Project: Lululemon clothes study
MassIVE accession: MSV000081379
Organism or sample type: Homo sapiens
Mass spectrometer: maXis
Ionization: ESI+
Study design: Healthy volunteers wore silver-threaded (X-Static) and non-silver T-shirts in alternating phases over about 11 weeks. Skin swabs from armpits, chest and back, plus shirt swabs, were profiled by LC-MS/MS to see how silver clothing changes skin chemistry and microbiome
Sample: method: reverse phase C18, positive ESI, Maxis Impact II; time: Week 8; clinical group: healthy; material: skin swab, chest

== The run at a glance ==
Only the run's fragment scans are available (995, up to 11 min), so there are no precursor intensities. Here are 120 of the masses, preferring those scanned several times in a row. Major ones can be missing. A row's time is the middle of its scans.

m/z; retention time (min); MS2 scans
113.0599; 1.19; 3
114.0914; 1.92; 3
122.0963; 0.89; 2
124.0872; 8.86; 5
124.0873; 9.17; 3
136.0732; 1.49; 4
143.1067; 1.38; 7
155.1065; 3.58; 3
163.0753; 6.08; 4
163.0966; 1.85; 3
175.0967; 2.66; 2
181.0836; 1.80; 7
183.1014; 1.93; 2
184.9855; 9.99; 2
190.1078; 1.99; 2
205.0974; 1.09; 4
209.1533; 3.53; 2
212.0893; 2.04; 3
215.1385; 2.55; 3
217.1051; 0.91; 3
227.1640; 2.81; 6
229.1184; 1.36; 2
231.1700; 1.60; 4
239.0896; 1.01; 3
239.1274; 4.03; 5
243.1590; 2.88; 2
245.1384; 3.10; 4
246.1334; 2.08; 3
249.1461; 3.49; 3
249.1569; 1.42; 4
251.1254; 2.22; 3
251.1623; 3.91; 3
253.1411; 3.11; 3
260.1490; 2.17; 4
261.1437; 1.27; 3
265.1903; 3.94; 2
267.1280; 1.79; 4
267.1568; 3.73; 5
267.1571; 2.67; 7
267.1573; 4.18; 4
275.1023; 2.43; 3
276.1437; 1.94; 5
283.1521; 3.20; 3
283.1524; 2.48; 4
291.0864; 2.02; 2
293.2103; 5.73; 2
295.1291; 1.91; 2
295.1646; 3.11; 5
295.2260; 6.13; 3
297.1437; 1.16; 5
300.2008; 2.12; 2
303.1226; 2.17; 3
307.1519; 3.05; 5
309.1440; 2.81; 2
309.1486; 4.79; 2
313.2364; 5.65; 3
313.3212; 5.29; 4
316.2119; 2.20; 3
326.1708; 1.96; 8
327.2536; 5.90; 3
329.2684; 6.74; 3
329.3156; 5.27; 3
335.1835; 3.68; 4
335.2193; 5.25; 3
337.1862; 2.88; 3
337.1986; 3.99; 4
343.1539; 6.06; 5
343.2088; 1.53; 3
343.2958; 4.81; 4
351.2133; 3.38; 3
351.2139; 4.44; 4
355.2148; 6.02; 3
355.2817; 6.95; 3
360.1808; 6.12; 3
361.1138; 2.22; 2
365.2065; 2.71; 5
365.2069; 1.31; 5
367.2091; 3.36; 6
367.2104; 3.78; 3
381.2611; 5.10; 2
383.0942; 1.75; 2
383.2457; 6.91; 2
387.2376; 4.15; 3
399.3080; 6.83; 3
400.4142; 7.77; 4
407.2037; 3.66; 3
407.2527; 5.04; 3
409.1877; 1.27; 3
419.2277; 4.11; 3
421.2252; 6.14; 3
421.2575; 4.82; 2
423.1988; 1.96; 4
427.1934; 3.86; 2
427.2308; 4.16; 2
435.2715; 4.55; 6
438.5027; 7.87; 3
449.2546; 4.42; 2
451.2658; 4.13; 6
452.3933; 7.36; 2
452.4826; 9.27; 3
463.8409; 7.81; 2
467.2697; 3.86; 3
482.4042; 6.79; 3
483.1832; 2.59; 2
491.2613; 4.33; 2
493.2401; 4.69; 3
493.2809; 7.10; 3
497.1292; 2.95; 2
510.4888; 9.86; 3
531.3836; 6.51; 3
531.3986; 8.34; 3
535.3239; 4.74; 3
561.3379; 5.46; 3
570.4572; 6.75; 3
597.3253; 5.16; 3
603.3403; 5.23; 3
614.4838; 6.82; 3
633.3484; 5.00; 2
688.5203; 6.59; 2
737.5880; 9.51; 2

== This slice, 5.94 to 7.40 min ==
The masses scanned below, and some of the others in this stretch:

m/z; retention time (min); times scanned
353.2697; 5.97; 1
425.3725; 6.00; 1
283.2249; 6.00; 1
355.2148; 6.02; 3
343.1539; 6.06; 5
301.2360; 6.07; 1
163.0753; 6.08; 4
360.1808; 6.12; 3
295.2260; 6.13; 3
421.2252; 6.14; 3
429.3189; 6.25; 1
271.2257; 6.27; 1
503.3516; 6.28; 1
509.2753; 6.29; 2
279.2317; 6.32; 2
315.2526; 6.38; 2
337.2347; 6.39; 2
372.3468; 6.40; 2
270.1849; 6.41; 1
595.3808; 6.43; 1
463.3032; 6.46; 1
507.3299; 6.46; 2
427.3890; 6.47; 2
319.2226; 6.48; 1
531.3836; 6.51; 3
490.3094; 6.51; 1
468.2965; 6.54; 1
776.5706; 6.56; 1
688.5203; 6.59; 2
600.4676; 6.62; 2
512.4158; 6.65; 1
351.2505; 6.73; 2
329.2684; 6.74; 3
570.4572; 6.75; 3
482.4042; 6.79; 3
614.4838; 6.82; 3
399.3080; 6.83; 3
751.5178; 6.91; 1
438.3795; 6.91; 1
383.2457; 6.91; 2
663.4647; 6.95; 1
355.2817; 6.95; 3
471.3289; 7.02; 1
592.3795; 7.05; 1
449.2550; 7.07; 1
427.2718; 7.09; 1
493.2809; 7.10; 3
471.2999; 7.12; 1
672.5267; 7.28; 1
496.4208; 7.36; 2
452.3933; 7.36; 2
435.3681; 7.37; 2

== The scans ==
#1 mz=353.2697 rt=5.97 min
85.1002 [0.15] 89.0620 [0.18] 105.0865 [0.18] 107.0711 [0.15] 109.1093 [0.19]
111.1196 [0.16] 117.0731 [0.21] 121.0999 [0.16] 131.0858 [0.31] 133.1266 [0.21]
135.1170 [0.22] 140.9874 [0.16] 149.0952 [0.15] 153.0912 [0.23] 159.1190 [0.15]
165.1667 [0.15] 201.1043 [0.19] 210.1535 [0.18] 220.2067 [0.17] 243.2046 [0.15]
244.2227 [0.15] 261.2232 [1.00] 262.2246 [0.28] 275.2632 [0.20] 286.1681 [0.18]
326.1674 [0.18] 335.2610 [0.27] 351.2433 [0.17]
Neutral losses: H2O to 335.2610. Peaks explained: 335.2610 C21H35O3+, 261.2232 C18H29O+, 131.0858 C10H11+. Ion formula probably C21H37O4+. Much of the strong signal is not assigned to this ion.

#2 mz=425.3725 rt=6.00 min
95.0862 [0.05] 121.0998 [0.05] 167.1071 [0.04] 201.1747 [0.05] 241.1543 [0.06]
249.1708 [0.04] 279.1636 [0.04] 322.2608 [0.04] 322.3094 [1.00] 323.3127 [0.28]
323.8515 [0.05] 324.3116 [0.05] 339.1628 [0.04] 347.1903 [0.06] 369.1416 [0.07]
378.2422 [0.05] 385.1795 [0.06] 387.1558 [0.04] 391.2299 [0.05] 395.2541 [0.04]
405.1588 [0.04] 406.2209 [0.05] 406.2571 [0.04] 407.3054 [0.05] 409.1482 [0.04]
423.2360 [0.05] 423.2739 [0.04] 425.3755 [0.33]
Assigned product ions: 322.3094 C21H40NO+, 241.1543 C12H21N2O3+, 121.0998 C9H13+. Ion C25H49N2O3+, likely [M+H]+ of C25H48N2O3; structure open. (p = 0.79). Class: Carboxylic acids and derivatives.
Candidates, with the chance of each:
  CCCCCCCCC=CCCCCCCCC(=O)NCCC[N+](C)(C)CC(=O)[O-] as [M+H]+ 45%
  CCCCCCCCC=CCCCCCCCC(=O)NCCC[N+](C)(C)CC(=O)O as [M]+ 15%
  not listed 40%

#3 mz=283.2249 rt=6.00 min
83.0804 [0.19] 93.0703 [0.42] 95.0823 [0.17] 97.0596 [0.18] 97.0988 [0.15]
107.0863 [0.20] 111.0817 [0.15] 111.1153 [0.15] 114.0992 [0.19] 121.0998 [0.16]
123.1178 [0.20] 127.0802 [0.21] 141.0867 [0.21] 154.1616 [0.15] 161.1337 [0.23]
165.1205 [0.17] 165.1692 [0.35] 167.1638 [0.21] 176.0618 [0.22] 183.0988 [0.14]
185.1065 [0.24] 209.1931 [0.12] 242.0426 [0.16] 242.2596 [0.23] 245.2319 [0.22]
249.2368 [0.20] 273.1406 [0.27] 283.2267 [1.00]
Ion formula probably C17H31O3+. A better scan would help confirm this. Much of the strong signal is not assigned to this ion.

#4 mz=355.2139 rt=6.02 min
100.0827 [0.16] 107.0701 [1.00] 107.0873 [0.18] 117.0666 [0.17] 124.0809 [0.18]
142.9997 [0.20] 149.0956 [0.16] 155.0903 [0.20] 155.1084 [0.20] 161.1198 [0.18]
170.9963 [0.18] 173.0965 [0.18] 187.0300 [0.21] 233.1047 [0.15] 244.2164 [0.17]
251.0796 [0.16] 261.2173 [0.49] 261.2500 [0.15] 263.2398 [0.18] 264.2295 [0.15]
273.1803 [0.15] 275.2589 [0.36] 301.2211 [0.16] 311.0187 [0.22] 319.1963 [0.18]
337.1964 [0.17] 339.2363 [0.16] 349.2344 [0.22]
Neutral losses: 2 H2O to 319.1963, SO3 to 275.2589. Ion formula probably C16H35O6S+. A better scan would help confirm this. Much of the strong signal is not assigned to this ion.

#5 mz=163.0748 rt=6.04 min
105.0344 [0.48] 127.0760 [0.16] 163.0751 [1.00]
Ion C10H11O2+, likely [M+H]+ of C10H10O2; structure open. A better scan would help confirm this. (p = 0.79).
Candidates for C10H10O2 [M+H]+, with the chance of each:
  Allyl benzoate, C=CCOC(=O)c1ccccc1 28%
  Benzoylacetone, CC(=O)CC(=O)c1ccccc1 8%
  1-(7-methoxycyclohepta-1,3,4,6-tetraen-1-yl)ethanone, COC1=CC=C=CC=C1C(C)=O 5%
  not listed 59%

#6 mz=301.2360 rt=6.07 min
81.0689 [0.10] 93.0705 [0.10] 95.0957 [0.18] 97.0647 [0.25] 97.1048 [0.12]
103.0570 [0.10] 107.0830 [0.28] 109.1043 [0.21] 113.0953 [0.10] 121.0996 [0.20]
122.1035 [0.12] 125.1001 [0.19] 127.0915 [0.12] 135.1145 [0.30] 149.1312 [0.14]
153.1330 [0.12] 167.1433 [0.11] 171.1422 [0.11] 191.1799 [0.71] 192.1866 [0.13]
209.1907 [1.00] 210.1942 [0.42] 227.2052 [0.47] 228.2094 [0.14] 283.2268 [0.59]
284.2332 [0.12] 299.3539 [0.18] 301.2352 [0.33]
Neutral losses: H2O to 283.2268. Tentatively the lipid MG 14:1 (C17H32O4, [M+H]+). A better scan would help confirm this. (p = 0.54)

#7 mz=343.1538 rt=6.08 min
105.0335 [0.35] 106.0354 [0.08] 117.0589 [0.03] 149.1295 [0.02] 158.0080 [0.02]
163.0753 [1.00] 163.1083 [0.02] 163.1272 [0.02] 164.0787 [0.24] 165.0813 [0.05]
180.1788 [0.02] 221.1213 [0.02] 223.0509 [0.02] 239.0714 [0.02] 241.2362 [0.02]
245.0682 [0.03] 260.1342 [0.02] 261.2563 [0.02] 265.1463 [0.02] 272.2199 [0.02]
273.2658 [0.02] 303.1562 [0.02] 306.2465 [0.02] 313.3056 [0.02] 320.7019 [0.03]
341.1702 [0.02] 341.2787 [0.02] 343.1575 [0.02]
Likely Di(propylene glycol) dibenzoate, CC(COCC(C)OC(=O)c1ccccc1)OC(=O)c1ccccc1 or a close isomer (C20H22O5, [M+H]+). A better scan would help confirm this. (p = 0.70).
Candidates for C20H22O5 [M+H]+, with the chance of each:
  Di(propylene glycol) dibenzoate, CC(COCC(C)OC(=O)c1ccccc1)OC(=O)c1ccccc1 42%
  3-(3-benzoyloxypropoxy)propyl benzoate, O=C(OCCCOCCCOC(=O)c1ccccc1)c1ccccc1 6%
  2-(2-benzoyloxypropoxy)propyl benzoate, CC(COC(=O)c1ccccc1)OCC(C)OC(=O)c1ccccc1 6%
  not listed 46%

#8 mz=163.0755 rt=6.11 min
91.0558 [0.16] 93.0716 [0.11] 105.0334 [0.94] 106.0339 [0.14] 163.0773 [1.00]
Fragment formulas: 105.0334 C7H5O+, 91.0558 C7H7+. Composition C10H11O2+; not identified further. Possibly formed in the source. (p = 1.00)

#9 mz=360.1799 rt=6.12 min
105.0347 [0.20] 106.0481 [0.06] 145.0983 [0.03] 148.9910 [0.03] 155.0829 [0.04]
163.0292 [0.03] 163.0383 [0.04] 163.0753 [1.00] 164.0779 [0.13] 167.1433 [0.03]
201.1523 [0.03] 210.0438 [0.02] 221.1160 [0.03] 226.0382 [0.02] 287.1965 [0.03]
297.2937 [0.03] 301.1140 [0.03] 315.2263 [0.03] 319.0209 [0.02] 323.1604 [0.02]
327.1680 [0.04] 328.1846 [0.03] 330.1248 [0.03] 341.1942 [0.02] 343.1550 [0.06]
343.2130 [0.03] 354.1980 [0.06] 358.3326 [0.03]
Comes out with scan 7, and together they fit one molecule, C20H22O5, as [M+H]+ there and [M+NH4]+ here. The ion is then C20H26NO5+.

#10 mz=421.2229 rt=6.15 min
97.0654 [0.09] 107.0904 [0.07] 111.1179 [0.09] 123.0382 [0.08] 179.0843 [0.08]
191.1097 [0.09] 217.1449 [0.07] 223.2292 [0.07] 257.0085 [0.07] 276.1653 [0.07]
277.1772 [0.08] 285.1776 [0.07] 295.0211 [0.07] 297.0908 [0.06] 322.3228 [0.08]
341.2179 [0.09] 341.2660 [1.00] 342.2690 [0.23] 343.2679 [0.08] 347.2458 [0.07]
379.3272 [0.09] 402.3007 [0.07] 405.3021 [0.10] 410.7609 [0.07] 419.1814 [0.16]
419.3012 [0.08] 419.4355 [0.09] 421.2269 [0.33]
Neutral losses: SO3 to 341.2660. Ion C18H38NaO7S+, likely [M+Na]+ of C18H38O7S; structure open. (p = 0.88). Class: Organic sulfuric acids and derivatives. A better scan would help confirm this.
Candidates for C18H38O7S [M+Na]+, with the chance of each:
  2-[2-(2-dodecoxyethoxy)ethoxy]ethyl hydrogen sulfate, CCCCCCCCCCCCOCCOCCOCCOS(=O)(=O)O 37%
  not listed 63%

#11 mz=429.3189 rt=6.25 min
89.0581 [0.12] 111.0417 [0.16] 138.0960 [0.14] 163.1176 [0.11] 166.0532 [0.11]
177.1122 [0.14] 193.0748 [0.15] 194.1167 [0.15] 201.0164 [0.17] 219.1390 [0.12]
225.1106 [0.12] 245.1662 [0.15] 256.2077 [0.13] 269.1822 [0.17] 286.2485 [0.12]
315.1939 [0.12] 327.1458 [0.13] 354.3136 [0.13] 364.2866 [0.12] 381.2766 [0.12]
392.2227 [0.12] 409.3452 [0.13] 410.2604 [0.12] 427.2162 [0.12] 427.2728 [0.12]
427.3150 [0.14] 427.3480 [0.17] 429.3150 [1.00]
Ion formula probably C22H46NaO6+. This ion alone may not settle the call. Much of the strong signal is not assigned to this ion.

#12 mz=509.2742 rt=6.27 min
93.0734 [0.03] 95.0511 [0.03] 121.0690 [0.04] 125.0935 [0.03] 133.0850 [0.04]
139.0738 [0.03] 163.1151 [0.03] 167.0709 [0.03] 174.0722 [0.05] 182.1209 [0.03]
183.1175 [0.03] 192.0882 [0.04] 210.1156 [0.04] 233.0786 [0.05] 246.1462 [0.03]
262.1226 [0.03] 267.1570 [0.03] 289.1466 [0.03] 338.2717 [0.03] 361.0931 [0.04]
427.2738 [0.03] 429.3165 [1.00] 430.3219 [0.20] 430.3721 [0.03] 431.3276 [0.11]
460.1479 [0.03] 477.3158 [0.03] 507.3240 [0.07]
Likely C12-alkyl-5-ethoxy-sulfate, CCCCCCCCCCCCOCCOCCOCCOCCOCCOS(=O)(=O)O or a close isomer (C22H46O9S, [M+Na]+). (p = 0.70) Class: Organic sulfuric acids and derivatives. This ion alone may not settle the call.

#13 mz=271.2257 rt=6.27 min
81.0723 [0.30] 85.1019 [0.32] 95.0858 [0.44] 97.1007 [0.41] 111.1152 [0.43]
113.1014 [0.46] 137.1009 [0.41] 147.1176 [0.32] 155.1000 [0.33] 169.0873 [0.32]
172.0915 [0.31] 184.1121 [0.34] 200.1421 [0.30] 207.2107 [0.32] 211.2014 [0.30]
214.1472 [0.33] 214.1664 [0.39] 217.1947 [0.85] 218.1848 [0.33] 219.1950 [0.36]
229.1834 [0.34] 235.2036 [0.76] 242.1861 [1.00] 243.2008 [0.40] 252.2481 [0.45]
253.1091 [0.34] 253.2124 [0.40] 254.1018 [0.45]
Neutral losses: 2 H2O to 235.2036, 3 H2O to 217.1947, CH2O2 + H2O to 207.2107. Fragments: 235.2036 C16H27O+, 217.1947 C16H25+, 95.0858 C7H11+. Ion formula probably C16H31O3+. Much of the strong signal is not assigned to this ion.

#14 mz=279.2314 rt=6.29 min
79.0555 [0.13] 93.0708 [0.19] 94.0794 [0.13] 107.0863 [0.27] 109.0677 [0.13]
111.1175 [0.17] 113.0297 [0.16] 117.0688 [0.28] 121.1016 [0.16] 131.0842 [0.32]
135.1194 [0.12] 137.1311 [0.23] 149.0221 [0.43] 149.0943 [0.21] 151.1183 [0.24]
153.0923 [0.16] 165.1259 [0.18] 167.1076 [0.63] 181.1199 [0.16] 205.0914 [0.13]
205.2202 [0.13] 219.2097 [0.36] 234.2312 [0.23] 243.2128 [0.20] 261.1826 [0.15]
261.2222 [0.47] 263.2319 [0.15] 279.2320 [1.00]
Neutral losses: H2O to 261.2222, 2 H2O to 243.2128, C2H4O2 to 219.2097. Assigned product ions: 261.2222 C18H29O+, 219.2097 C16H27+, 167.1076 C10H15O2+, 131.0842 C10H11+. Composition C18H31O2+; not identified further. (p = 0.98)

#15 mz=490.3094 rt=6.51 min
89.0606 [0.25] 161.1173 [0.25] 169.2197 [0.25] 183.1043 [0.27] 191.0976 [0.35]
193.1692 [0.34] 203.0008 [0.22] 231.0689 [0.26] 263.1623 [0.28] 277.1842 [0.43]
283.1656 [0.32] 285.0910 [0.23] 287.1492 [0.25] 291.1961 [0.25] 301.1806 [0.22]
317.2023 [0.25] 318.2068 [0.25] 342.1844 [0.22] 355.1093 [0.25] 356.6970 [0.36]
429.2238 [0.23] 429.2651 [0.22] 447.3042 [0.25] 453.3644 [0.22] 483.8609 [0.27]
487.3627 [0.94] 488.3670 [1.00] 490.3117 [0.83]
Neutral losses: HNCO to 447.3042. Small ions: 89.0606 C4H9O2+. Formula: undetermined. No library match.

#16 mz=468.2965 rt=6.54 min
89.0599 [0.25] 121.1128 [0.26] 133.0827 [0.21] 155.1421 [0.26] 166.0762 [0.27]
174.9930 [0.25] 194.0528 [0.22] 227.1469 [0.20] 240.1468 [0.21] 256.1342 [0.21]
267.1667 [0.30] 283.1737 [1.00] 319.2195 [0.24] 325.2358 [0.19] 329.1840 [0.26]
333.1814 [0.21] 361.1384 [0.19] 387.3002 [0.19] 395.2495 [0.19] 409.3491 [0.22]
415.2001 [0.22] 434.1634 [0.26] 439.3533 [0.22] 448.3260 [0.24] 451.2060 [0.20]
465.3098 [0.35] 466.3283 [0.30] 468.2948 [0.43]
Small ions: 89.0599 C4H9O2+. Formula: undetermined. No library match.

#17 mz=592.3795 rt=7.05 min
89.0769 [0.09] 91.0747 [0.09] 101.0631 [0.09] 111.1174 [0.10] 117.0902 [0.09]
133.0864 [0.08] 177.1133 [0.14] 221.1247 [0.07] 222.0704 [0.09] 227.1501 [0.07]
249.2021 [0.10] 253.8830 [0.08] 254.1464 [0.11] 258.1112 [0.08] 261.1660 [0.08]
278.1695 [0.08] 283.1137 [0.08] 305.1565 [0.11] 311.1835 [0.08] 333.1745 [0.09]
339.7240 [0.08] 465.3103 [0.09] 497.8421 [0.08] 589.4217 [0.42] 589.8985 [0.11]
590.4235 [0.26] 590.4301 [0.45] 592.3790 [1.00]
Small ions: 111.1174 C8H15+, 91.0747 C4H11O2+. Formula: undetermined. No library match.

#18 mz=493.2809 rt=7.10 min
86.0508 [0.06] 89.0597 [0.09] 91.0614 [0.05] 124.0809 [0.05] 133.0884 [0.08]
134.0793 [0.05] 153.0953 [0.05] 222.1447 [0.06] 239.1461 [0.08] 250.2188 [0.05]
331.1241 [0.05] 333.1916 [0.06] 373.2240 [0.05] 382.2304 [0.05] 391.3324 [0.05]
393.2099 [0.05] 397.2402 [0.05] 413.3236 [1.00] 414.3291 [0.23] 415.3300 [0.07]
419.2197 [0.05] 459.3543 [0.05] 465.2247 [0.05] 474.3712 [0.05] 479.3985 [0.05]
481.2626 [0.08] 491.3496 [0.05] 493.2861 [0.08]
Neutral losses: SO3 to 413.3236. [M+Na]+ of C22H46O8S; a weak lead is CCCCCCCCCCCCCCOCCOCCOCCOCCOS(=O)(=O)O or something close to it. (p = 0.65) Class: Organic sulfuric acids and derivatives. This ion alone may not settle the call.

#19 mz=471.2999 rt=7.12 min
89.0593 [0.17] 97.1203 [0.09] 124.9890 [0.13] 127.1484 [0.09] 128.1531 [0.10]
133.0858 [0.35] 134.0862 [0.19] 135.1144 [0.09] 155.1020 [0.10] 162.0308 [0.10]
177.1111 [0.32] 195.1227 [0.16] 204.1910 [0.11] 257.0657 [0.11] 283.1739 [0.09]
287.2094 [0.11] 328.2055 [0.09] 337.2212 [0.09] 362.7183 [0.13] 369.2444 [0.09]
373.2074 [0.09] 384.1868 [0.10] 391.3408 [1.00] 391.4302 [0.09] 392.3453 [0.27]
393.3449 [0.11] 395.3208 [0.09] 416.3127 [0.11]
Elutes with scan 18, and together they fit one molecule, C22H46O8S, as [M+Na]+ there and [M+H]+ here. [M+H]+ of C22H46O8S; a weak lead is CCCCCCCCCCCCCCOCCOCCOCCOCCOS(=O)(=O)O or something close to it. (p = 0.63) Class: Organic sulfuric acids and derivatives. A better scan would help confirm this.

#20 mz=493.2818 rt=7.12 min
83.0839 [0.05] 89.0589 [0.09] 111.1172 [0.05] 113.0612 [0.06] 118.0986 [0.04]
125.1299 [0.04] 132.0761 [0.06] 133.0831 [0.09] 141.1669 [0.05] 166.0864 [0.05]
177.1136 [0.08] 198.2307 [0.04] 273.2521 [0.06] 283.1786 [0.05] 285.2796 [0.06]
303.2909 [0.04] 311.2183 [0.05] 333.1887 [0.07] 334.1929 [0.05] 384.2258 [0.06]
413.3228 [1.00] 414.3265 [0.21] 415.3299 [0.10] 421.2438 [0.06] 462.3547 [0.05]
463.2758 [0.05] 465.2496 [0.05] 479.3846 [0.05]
[M+Na]+ of C22H46O8S; a weak lead is CCCCCCCCCCCCCCOCCOCCOCCOCCOS(=O)(=O)O or something close to it. (p = 0.59) Class: Organic sulfuric acids and derivatives. This ion alone may not settle the call.

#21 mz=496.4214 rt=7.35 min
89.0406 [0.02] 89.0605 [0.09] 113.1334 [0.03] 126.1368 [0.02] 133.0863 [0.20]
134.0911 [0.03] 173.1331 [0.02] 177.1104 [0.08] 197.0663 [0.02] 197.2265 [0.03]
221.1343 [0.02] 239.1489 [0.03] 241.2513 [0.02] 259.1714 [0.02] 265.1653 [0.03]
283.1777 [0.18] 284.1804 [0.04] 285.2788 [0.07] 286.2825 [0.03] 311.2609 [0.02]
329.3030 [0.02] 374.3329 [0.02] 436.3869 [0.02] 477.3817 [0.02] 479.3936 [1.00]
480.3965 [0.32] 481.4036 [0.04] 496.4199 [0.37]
Neutral losses: NH3 to 479.3936. Assigned product ions: 479.3936 C26H55O7+, 283.1777 C12H27O7+. [M+NH4]+ of C26H54O7; a weak lead is 3,6,9,12,15,18-Hexaoxadotriacontan-1-ol, CCCCCCCCCCCCCCOCCOCCOCCOCCOCCOCCO or something close to it. (p = 0.65) Class: Organooxygen compounds.

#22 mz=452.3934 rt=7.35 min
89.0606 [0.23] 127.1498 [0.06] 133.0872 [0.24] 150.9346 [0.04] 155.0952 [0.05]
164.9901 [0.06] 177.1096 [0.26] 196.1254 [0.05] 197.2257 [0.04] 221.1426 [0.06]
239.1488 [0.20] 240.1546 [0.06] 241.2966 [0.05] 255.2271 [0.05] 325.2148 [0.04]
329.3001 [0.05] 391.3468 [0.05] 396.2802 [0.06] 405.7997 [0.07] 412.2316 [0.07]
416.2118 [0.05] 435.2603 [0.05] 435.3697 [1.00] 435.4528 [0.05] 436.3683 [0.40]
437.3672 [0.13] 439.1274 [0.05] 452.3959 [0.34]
Assigned ions: 436.3683 C23H50NO6+, 435.3697 C24H51O6+, 239.1488 C10H23O6+. Composition C24H54NO6+; not identified further. (p = 0.99) Class: Organooxygen compounds.

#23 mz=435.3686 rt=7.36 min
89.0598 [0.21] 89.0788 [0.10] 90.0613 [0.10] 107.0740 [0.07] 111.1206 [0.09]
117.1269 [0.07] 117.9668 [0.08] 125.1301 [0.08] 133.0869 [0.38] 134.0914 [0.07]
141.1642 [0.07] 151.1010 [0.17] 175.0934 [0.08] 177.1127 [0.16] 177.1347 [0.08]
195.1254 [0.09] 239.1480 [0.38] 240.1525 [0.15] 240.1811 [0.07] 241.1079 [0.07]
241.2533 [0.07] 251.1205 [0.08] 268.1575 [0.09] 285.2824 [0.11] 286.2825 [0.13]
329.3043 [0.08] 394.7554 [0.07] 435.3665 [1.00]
Assigned product ions: 329.3043 C20H41O3+, 285.2824 C18H37O2+, 239.1480 C10H23O6+, 141.1642 C10H21+. Ion C24H51O6+, likely [M+H]+ of C24H50O6; structure open.

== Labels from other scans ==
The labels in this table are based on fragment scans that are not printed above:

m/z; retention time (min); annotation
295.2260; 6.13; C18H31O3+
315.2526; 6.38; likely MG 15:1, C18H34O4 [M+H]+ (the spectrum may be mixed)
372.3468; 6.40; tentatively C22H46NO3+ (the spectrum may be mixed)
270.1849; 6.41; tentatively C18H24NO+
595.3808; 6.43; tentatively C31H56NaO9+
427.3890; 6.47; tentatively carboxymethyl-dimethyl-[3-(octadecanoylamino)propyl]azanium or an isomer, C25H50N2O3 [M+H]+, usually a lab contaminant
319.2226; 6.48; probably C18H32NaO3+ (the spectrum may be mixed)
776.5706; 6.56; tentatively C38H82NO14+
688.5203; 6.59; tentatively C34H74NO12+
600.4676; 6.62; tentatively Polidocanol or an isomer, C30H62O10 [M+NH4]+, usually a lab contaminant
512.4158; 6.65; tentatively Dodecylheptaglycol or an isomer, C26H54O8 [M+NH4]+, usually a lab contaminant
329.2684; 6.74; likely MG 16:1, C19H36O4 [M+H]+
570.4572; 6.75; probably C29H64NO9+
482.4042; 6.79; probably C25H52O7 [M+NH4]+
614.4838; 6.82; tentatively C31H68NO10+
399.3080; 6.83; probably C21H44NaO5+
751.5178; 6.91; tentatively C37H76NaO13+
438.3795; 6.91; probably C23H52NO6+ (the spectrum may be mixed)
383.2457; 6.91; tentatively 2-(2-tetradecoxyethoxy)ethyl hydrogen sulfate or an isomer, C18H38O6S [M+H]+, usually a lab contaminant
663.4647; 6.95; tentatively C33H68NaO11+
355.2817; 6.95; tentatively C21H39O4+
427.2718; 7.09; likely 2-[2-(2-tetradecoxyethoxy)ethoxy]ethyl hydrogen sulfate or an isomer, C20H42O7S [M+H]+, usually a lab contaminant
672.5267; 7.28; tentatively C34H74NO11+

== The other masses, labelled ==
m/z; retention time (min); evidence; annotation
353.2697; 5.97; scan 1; tentatively C21H37O4+ (the spectrum may be mixed)
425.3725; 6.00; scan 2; probably C25H48N2O3 [M+H]+
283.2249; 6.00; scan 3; tentatively C17H31O3+ (the spectrum may be mixed)
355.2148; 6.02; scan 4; tentatively C16H35O6S+ (the spectrum may be mixed)
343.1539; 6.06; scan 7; likely Di(propylene glycol) dibenzoate or an isomer, C20H22O5 [M+H]+, usually a lab contaminant
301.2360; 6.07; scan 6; tentatively MG 14:1, C17H32O4 [M+H]+
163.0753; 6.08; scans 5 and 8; probably C10H10O2 [M+H]+
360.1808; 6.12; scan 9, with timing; probably [M+NH4]+ of the molecule that gives 343.1539 (likely Di(propylene glycol) dibenzoate or an isomer), usually a lab contaminant
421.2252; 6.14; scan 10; probably C18H38O7S [M+Na]+
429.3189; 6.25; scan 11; tentatively C22H46NaO6+ (the spectrum may be mixed)
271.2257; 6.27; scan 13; tentatively C16H31O3+ (the spectrum may be mixed)
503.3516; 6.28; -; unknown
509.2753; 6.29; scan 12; likely C12-alkyl-5-ethoxy-sulfate or an isomer, C22H46O9S [M+Na]+, usually a lab contaminant
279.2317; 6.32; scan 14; C18H31O2+
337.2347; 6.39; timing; probably [M+Na]+ of the molecule that gives 315.2526 (likely MG 15:1)
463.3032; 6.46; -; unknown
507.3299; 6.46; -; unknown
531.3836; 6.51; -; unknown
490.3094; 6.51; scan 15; unknown
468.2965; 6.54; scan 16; unknown
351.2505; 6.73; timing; probably [M+Na]+ of the molecule that gives 329.2684 (likely MG 16:1)
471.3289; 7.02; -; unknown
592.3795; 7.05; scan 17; unknown
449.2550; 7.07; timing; probably [M+Na]+ of the molecule that gives 427.2718 (C20H42O7S), usually a lab contaminant
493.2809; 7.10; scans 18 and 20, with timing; probably [M+Na]+ of the molecule that gives 471.2999 (tentatively CCCCCCCCCCCCCCOCCOCCOCCOCCOS(=O)(=O)O or an isomer), usually a lab contaminant
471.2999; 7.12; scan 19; tentatively CCCCCCCCCCCCCCOCCOCCOCCOCCOS(=O)(=O)O or an isomer, C22H46O8S [M+H]+, usually a lab contaminant
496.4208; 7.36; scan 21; tentatively 3,6,9,12,15,18-Hexaoxadotriacontan-1-ol or an isomer, C26H54O7 [M+NH4]+, usually a lab contaminant
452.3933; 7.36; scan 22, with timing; probably [M+NH4]+ of the molecule that gives 435.3681 (C24H50O6)
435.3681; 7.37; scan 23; probably C24H50O6 [M+H]+

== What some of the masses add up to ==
- At 6.06 min, 2 masses probably come from one molecule, likely Di(propylene glycol) dibenzoate or an isomer (C20H22O5), usually a lab contaminant: 343.1539 [M+H]+ and 360.1808 [M+NH4]+.
- At 6.38 min, 2 masses probably come from one molecule, likely MG 15:1 (C18H34O4): 315.2526 [M+H]+ and 337.2347 [M+Na]+.
- At 6.74 min, 2 masses probably come from one molecule, likely MG 16:1 (C19H36O4): 329.2684 [M+H]+ and 351.2505 [M+Na]+.
- At 7.09 min, 2 masses probably come from one molecule, likely 2-[2-(2-tetradecoxyethoxy)ethoxy]ethyl hydrogen sulfate or an isomer (C20H42O7S), usually a lab contaminant: 427.2718 [M+H]+ and 449.2550 [M+Na]+.
- At 7.12 min, 2 masses probably come from one molecule, tentatively CCCCCCCCCCCCCCOCCOCCOCCOCCOS(=O)(=O)O or an isomer (C22H46O8S), usually a lab contaminant: 471.2999 [M+H]+ and 493.2809 [M+Na]+.
- At 7.37 min, 2 masses probably come from one molecule, C24H50O6: 435.3681 [M+H]+ and 452.3933 [M+NH4]+.